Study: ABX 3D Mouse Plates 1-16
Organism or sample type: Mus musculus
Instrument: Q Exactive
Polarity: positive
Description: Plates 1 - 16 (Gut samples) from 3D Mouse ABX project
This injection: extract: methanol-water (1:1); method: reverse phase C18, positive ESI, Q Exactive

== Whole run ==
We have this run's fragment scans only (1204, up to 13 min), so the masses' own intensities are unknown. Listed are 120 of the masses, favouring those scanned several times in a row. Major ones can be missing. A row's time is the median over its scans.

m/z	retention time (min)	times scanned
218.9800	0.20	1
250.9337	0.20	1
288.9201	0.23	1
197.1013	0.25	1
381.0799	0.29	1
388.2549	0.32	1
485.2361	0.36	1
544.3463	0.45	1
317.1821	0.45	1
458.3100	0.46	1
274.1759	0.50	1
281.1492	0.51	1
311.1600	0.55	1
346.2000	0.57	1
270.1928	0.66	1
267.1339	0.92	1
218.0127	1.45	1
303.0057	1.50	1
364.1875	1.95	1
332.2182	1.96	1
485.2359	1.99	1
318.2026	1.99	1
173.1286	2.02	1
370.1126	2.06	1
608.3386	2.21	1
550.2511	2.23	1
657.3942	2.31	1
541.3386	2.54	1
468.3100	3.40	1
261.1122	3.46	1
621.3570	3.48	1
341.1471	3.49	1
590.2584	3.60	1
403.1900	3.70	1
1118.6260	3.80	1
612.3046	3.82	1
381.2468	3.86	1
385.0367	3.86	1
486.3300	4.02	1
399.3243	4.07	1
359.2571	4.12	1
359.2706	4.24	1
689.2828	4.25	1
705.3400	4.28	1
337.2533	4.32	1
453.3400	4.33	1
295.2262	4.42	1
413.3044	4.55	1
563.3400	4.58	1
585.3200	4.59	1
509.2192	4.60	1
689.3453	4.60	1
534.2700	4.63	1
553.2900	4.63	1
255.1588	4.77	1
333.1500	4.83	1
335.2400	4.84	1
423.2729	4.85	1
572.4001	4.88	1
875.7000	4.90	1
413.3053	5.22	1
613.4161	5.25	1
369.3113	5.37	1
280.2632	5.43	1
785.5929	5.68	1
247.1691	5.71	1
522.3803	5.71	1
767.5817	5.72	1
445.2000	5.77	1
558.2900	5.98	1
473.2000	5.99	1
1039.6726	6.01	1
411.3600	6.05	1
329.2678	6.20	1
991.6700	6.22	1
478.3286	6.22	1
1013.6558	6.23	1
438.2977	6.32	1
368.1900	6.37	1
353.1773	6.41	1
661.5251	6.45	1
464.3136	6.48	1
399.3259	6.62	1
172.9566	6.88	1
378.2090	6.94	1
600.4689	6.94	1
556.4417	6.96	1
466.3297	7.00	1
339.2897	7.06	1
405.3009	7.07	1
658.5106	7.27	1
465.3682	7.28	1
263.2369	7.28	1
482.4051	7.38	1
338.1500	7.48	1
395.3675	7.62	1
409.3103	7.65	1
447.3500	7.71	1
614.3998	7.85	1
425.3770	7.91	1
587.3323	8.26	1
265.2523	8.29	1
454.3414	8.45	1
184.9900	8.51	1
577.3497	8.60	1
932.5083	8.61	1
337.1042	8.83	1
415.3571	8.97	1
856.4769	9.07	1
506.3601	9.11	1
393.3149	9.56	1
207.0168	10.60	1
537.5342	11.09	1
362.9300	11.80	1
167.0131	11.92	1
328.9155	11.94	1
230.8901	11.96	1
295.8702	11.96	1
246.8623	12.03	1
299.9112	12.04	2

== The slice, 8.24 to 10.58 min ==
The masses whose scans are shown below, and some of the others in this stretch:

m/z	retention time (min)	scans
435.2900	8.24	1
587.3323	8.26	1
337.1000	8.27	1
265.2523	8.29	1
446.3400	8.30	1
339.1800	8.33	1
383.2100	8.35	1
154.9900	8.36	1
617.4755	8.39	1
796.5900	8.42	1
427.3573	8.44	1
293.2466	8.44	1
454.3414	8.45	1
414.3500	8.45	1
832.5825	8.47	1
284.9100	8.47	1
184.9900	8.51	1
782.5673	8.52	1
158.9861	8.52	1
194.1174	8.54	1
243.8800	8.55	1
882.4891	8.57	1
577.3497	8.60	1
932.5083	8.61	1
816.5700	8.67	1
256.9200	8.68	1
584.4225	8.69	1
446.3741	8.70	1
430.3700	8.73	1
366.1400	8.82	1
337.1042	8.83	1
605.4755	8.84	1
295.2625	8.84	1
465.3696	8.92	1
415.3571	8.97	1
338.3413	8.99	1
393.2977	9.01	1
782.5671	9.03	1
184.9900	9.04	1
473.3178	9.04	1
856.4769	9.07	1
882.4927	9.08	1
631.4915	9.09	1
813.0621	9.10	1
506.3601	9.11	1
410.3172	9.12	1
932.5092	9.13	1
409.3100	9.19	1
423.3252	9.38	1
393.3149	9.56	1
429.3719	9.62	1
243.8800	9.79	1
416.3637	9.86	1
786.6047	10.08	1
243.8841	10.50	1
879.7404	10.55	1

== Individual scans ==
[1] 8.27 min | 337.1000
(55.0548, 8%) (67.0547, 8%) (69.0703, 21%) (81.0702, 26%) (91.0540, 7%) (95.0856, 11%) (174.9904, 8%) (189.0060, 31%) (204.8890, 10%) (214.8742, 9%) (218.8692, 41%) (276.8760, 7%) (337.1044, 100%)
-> By mass alone: 95.0856 C7H11+, 91.0540 C7H7+, 81.0702 C6H9+, 69.0703 C5H9+, 67.0547 C5H7+, 55.0548 C4H7+. Possible markers: 91.0540 (benzyl or tropylium).

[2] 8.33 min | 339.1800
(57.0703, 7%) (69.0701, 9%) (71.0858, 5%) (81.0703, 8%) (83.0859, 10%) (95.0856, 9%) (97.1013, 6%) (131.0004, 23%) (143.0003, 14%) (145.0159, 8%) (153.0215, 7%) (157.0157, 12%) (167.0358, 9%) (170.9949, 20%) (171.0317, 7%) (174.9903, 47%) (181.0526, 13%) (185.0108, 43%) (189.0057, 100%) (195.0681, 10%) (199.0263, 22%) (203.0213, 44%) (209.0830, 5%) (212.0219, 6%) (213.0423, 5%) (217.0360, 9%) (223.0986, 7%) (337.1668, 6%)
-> Reads as metal adduct ion.

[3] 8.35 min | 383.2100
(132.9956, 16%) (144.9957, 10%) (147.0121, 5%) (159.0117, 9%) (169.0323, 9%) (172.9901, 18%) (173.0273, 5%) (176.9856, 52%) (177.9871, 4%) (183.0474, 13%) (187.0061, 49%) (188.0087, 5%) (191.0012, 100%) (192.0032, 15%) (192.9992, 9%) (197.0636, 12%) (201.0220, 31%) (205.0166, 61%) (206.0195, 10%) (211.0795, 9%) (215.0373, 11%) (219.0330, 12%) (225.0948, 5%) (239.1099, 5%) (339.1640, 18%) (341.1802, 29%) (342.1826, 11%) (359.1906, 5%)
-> Tentative formulas, best first: C17H35O7S+ 0.62. The first would be C17H34O7S as [M+H]+. Assuming C17H35O7S+: fragment formulas: 205.0166 C7H9O5S+, 201.0220 C8H9O4S+, 197.0636 C10H13O2S+, 191.0012 C6H7O5S+, 187.0061 C7H7O4S+, 183.0474 C9H11O2S+, 176.9856 C5H5O5S+, 173.0273 C7H9O3S+, 172.9901 C6H5O4S+, 169.0323 C8H9O2S+, 159.0117 C6H7O3S+, 147.0121 C5H7O3S+, 144.9957 C5H5O3S+, 132.9956 C4H5O3S+.

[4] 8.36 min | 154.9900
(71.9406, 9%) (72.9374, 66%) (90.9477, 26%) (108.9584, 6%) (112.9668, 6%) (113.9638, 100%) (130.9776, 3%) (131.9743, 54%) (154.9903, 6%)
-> Reads as inorganic or metal-containing ion.

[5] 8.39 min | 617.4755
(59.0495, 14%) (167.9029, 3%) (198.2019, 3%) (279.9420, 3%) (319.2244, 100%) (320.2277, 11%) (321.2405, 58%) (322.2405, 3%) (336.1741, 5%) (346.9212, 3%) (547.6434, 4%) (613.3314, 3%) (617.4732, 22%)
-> Likely formula C36H66O6 ([M+Na]+, ion C36H66NaO6+).
Assigned peaks:
- 59.0495 C3H7O+
- 319.2244 C18H32NaO3+
- 321.2405 C18H34NaO3+
- 617.4732 C36H66NaO6+ precursor

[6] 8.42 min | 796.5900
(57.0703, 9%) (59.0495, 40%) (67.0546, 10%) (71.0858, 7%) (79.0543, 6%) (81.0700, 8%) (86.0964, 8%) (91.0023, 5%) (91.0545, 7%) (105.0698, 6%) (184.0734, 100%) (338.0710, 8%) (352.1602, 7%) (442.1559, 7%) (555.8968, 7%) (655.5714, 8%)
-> By mass alone: 105.0698 C8H9+, 91.0545 C7H7+, 86.0964 C5H12N+, 81.0700 C6H9+, 79.0543 C6H7+, 71.0858 C5H11+, 67.0546 C5H7+, 59.0495 C3H7O+, 57.0703 C4H9+.

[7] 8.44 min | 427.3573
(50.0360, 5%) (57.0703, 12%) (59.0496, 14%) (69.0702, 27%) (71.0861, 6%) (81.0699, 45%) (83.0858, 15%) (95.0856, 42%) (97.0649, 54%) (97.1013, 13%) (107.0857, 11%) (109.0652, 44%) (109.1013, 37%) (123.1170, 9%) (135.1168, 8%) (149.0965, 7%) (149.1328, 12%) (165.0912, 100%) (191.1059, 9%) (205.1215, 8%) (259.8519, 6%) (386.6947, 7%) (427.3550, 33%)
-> Likely formula C29H46O2 ([M+H]+, ion C29H47O2+).
Chance of each structure for C29H46O2 [M+H]+:
- Cholesta-3,5-dien-3-ol acetate, CC(=O)OC1=CC2=CCC3C(CCC4(C)C(C(C)CCCC(C)C)CCC34)C2(C)CC1 9%
- Stigmast-5-ene-3,7-dione, CCC(CCC(C)C1CCC2C3C(=O)C=C4CC(=O)CCC4(C)C3CCC12C)C(C)C 7%
- CC(C)CCCC(C)C1CCC2C3C(=O)C=C4C(C)(C)C(=O)CCC4(C)C3CCC12C 6%
- CC(C)CC(=O)CCC(C)C1CCC2C3C(C)CC4=CC(=O)CCC4(C)C3CCC12C 4%
- Stigmast-4-ene-3,6-dione, CCC(CCC(C)C1CCC2C3CC(=O)C4=CC(=O)CCC4(C)C3CCC12C)C(C)C 3%
- other 71%
Assigned peaks:
- 57.0703 C4H9+
- 59.0496 C3H7O+
- 69.0702 C5H9+
- 71.0861 C5H11+
- 81.0699 C6H9+
- 83.0858 C6H11+
- 95.0856 C7H11+
- 97.0649 C6H9O+
- 97.1013 C7H13+
- 107.0857 C8H11+
- 109.0652 C7H9O+
- 109.1013 C8H13+
- 123.1170 C9H15+
- 135.1168 C10H15+
- 149.0965 C10H13O+
- 149.1328 C11H17+
- 165.0912 C10H13O2+
- 427.3550 C29H47O2+ precursor

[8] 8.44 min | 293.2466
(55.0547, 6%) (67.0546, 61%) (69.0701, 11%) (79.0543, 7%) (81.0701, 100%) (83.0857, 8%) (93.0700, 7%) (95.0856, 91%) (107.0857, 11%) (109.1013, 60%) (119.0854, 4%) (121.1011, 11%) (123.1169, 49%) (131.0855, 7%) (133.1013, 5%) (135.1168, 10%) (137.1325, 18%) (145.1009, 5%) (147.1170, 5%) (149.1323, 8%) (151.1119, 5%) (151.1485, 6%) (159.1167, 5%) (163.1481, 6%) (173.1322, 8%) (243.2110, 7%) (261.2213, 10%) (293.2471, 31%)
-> A weak lead: FA 18:3 methyl ester, C19H32O2, [M+H]+.
Assigned peaks:
- 55.0547 C4H7+
- 67.0546 C5H7+
- 69.0701 C5H9+
- 79.0543 C6H7+
- 81.0701 C6H9+
- 83.0857 C6H11+
- 93.0700 C7H9+
- 95.0856 C7H11+
- 107.0857 C8H11+
- 109.1013 C8H13+
- 119.0854 C9H11+
- 121.1011 C9H13+
- 123.1169 C9H15+
- 131.0855 C10H11+
- 133.1013 C10H13+
- 135.1168 C10H15+
- 137.1325 C10H17+
- 145.1009 C11H13+
- 147.1170 C11H15+
- 149.1323 C11H17+
- 151.1119 C10H15O+
- 151.1485 C11H19+
- 159.1167 C12H15+
- 163.1481 C12H19+
- 243.2110 C18H27+
- 261.2213 C18H29O+
- 293.2471 C19H33O2+ precursor

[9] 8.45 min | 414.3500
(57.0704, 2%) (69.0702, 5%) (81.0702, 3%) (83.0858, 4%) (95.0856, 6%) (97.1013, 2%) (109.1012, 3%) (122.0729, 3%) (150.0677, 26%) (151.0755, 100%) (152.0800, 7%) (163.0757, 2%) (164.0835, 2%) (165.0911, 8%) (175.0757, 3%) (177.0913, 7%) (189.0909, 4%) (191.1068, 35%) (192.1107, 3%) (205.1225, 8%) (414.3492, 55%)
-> By mass alone: 95.0856 C7H11+. Tentative formulas, best first: C24H49NO2P+ 0.10.

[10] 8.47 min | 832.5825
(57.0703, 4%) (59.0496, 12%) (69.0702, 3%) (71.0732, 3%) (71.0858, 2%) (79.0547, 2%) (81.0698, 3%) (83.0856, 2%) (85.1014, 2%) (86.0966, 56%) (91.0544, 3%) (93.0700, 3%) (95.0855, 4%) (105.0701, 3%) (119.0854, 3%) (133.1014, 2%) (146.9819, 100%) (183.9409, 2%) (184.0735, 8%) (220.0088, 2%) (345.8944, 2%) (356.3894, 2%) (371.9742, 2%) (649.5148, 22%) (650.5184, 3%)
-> Likely formula C46H84NO8P ([M+Na]+, ion C46H84NNaO8P+).
Assigned peaks:
- 59.0496 C3H7O+
- 86.0966 C5H12N+
- 95.0855 C7H11+
- 146.9819 C2H5NaO4P+

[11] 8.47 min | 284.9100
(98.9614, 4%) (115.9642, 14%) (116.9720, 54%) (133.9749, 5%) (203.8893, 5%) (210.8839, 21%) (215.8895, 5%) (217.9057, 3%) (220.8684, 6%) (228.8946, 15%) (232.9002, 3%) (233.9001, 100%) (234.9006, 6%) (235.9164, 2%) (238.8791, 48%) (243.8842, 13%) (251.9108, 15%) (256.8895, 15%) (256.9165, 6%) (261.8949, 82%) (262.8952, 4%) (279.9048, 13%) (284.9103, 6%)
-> Reads as inorganic or metal-containing ion.

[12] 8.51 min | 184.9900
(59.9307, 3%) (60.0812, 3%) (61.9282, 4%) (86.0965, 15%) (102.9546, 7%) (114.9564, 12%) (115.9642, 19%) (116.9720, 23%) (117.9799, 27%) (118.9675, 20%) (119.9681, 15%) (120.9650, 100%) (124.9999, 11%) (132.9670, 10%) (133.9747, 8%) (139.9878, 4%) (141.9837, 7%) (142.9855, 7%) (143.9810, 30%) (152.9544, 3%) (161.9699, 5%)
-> Reads as inorganic or metal-containing ion.

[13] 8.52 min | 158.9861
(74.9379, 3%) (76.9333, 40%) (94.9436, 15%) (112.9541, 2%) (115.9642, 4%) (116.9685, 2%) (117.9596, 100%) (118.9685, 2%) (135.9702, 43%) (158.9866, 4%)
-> Reads as inorganic or metal-containing ion.

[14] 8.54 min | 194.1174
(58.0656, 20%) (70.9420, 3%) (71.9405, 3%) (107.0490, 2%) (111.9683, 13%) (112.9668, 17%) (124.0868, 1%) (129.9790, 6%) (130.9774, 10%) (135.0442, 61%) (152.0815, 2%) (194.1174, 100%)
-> Likely formula C11H16NO2 ([M]+, ion C11H16NO2+).
Chance of each structure for C11H16NO2 [M]+:
- (4-carboxyphenyl)methyl-trimethylazanium, C[N+](C)(C)Cc1ccc(C(=O)O)cc1 50%
- other 50%
Assigned peaks:
- 58.0656 C3H8N+
- 135.0442 C8H7O2+
- 194.1174 C11H16NO2+ precursor

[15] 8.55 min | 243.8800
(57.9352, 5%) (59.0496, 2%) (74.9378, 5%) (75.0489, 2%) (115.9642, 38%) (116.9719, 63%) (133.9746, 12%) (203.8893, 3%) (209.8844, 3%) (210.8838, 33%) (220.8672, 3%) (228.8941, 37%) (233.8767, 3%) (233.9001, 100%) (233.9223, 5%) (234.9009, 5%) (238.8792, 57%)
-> Reads as inorganic or metal-containing ion.

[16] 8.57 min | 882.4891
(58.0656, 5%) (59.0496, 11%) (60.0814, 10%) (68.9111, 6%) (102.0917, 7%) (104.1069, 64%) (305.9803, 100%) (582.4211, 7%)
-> By mass alone: 104.1069 C5H14NO+, 102.0917 C5H12NO+, 60.0814 C3H10N+, 59.0496 C3H7O+, 58.0656 C3H8N+. Possible markers: 104.1069 (choline).

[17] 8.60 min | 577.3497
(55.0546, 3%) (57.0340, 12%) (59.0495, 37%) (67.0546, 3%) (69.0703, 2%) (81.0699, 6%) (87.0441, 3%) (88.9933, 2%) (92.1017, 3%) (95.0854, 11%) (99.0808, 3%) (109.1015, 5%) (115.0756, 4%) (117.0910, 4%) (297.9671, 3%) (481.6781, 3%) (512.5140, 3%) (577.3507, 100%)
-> Tentative formulas, best first: C29H54O9P+ 0.76; C31H54KO7+ 0.08. The first would be C29H53O9P as [M+H]+. Assuming C29H54O9P+: assigned product ions: 117.0910 C6H13O2+, 115.0756 C6H11O2+, 109.1015 C8H13+, 99.0808 C6H11O+, 95.0854 C7H11+, 87.0441 C4H7O2+, 81.0699 C6H9+, 69.0703 C5H9+, 67.0546 C5H7+, 59.0495 C3H7O+, 57.0340 C3H5O+, 55.0546 C4H7+.

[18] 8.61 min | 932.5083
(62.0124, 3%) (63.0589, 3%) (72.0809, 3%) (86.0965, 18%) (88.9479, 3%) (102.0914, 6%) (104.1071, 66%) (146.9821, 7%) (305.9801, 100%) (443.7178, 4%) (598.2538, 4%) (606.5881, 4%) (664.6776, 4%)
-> By mass alone: 104.1071 C5H14NO+, 102.0914 C5H12NO+, 86.0965 C5H12N+. Possible markers: 104.1071 (choline), 86.0965 (leucine or isoleucine immonium).

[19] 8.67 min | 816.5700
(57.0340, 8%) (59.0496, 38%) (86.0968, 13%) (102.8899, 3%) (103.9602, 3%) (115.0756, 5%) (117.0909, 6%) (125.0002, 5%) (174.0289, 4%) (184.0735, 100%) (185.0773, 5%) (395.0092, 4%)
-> Likely the lipid PC 36:3;O2 (C44H82NO10P, [M+H]+).
Assigned peaks:
- 57.0340 C3H5O+
- 59.0496 C3H7O+
- 86.0968 C5H12N+
- 115.0756 C6H11O2+
- 117.0909 C6H13O2+
- 125.0002 C2H6O4P+
- 184.0735 C5H15NO4P+

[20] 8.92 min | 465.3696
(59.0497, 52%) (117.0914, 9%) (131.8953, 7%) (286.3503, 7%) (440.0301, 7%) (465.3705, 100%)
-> By mass alone: 117.0914 C6H13O2+, 59.0497 C3H7O+. Tentative formulas, best first: C27H49N2O4+ 0.12.

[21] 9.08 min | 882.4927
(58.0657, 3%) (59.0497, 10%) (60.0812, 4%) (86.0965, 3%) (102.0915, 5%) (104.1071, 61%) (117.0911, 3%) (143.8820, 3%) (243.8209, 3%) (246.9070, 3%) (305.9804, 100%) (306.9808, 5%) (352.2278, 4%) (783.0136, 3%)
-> By mass alone: 104.1071 C5H14NO+, 102.0915 C5H12NO+, 59.0497 C3H7O+. Possible markers: 104.1071 (choline).

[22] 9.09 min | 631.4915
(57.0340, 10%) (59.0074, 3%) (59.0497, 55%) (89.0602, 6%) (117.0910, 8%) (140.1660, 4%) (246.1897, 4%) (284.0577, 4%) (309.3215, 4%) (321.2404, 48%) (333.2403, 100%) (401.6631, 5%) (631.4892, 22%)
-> By mass alone: 117.0910 C6H13O2+, 89.0602 C4H9O2+, 59.0497 C3H7O+, 57.0340 C3H5O+. Tentative formulas, best first: C37H68NaO6+ 0.09.

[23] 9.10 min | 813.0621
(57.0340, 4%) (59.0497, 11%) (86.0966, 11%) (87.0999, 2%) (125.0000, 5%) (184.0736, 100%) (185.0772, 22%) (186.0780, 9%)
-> By mass alone: 86.0966 C5H12N+, 59.0497 C3H7O+.

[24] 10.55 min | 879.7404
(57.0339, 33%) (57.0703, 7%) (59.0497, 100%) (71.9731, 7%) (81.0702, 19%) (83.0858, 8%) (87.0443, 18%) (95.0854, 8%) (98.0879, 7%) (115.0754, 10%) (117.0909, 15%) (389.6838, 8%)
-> Best ion formula, uncertain: C55H100NaO6+. The call may need more than this one scan.
Assigned peaks:
- 57.0339 C3H5O+
- 57.0703 C4H9+
- 59.0497 C3H7O+
- 81.0702 C6H9+
- 83.0858 C6H11+
- 87.0443 C4H7O2+
- 95.0854 C7H11+
- 115.0754 C6H11O2+
- 117.0909 C6H13O2+

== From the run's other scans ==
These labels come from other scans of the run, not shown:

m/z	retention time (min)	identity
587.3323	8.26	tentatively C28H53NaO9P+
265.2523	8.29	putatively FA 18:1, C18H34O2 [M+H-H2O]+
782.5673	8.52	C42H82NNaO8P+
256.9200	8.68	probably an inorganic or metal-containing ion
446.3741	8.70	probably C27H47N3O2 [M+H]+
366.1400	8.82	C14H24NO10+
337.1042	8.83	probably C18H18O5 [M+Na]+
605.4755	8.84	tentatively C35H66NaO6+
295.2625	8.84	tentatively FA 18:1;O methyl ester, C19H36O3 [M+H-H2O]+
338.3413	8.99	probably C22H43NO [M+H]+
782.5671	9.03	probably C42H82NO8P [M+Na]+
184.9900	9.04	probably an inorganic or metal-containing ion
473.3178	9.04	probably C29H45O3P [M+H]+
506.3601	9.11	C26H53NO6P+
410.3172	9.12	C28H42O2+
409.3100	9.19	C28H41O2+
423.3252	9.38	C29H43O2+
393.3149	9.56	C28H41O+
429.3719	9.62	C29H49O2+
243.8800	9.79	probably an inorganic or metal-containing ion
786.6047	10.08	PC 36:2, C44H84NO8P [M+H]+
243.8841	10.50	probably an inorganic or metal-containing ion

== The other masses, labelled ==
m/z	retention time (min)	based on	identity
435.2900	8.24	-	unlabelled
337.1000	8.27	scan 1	unlabelled
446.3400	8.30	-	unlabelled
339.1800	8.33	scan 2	probably a metal adduct ion
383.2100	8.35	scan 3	unlabelled
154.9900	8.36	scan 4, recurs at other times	probably an inorganic or metal-containing ion (perhaps background, or a peak's tail)
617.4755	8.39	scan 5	probably C36H66O6 [M+Na]+
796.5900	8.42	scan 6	unlabelled
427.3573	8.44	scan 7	probably C29H46O2 [M+H]+
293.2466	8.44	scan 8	tentatively FA 18:3 methyl ester, C19H32O2 [M+H]+
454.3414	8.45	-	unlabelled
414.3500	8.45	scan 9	unlabelled
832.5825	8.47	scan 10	probably C46H84NO8P [M+Na]+
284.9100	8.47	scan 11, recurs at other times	probably an inorganic or metal-containing ion (perhaps background, or a peak's tail)
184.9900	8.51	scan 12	probably an inorganic or metal-containing ion
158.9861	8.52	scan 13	probably an inorganic or metal-containing ion
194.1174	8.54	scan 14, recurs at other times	probably C11H16NO2 [M]+ (perhaps background, or a peak's tail)
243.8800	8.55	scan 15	probably an inorganic or metal-containing ion
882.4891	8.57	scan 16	unlabelled
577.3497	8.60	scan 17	unlabelled
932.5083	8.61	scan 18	unlabelled
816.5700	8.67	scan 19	likely PC 36:3;O2, C44H82NO10P [M+H]+
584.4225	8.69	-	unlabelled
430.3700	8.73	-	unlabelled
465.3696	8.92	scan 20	unlabelled
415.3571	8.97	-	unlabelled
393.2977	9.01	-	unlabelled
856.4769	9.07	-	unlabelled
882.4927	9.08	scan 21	unlabelled
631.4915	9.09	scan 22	unlabelled
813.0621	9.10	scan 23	unlabelled
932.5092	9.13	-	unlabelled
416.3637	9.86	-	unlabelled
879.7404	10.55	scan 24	tentatively C55H100NaO6+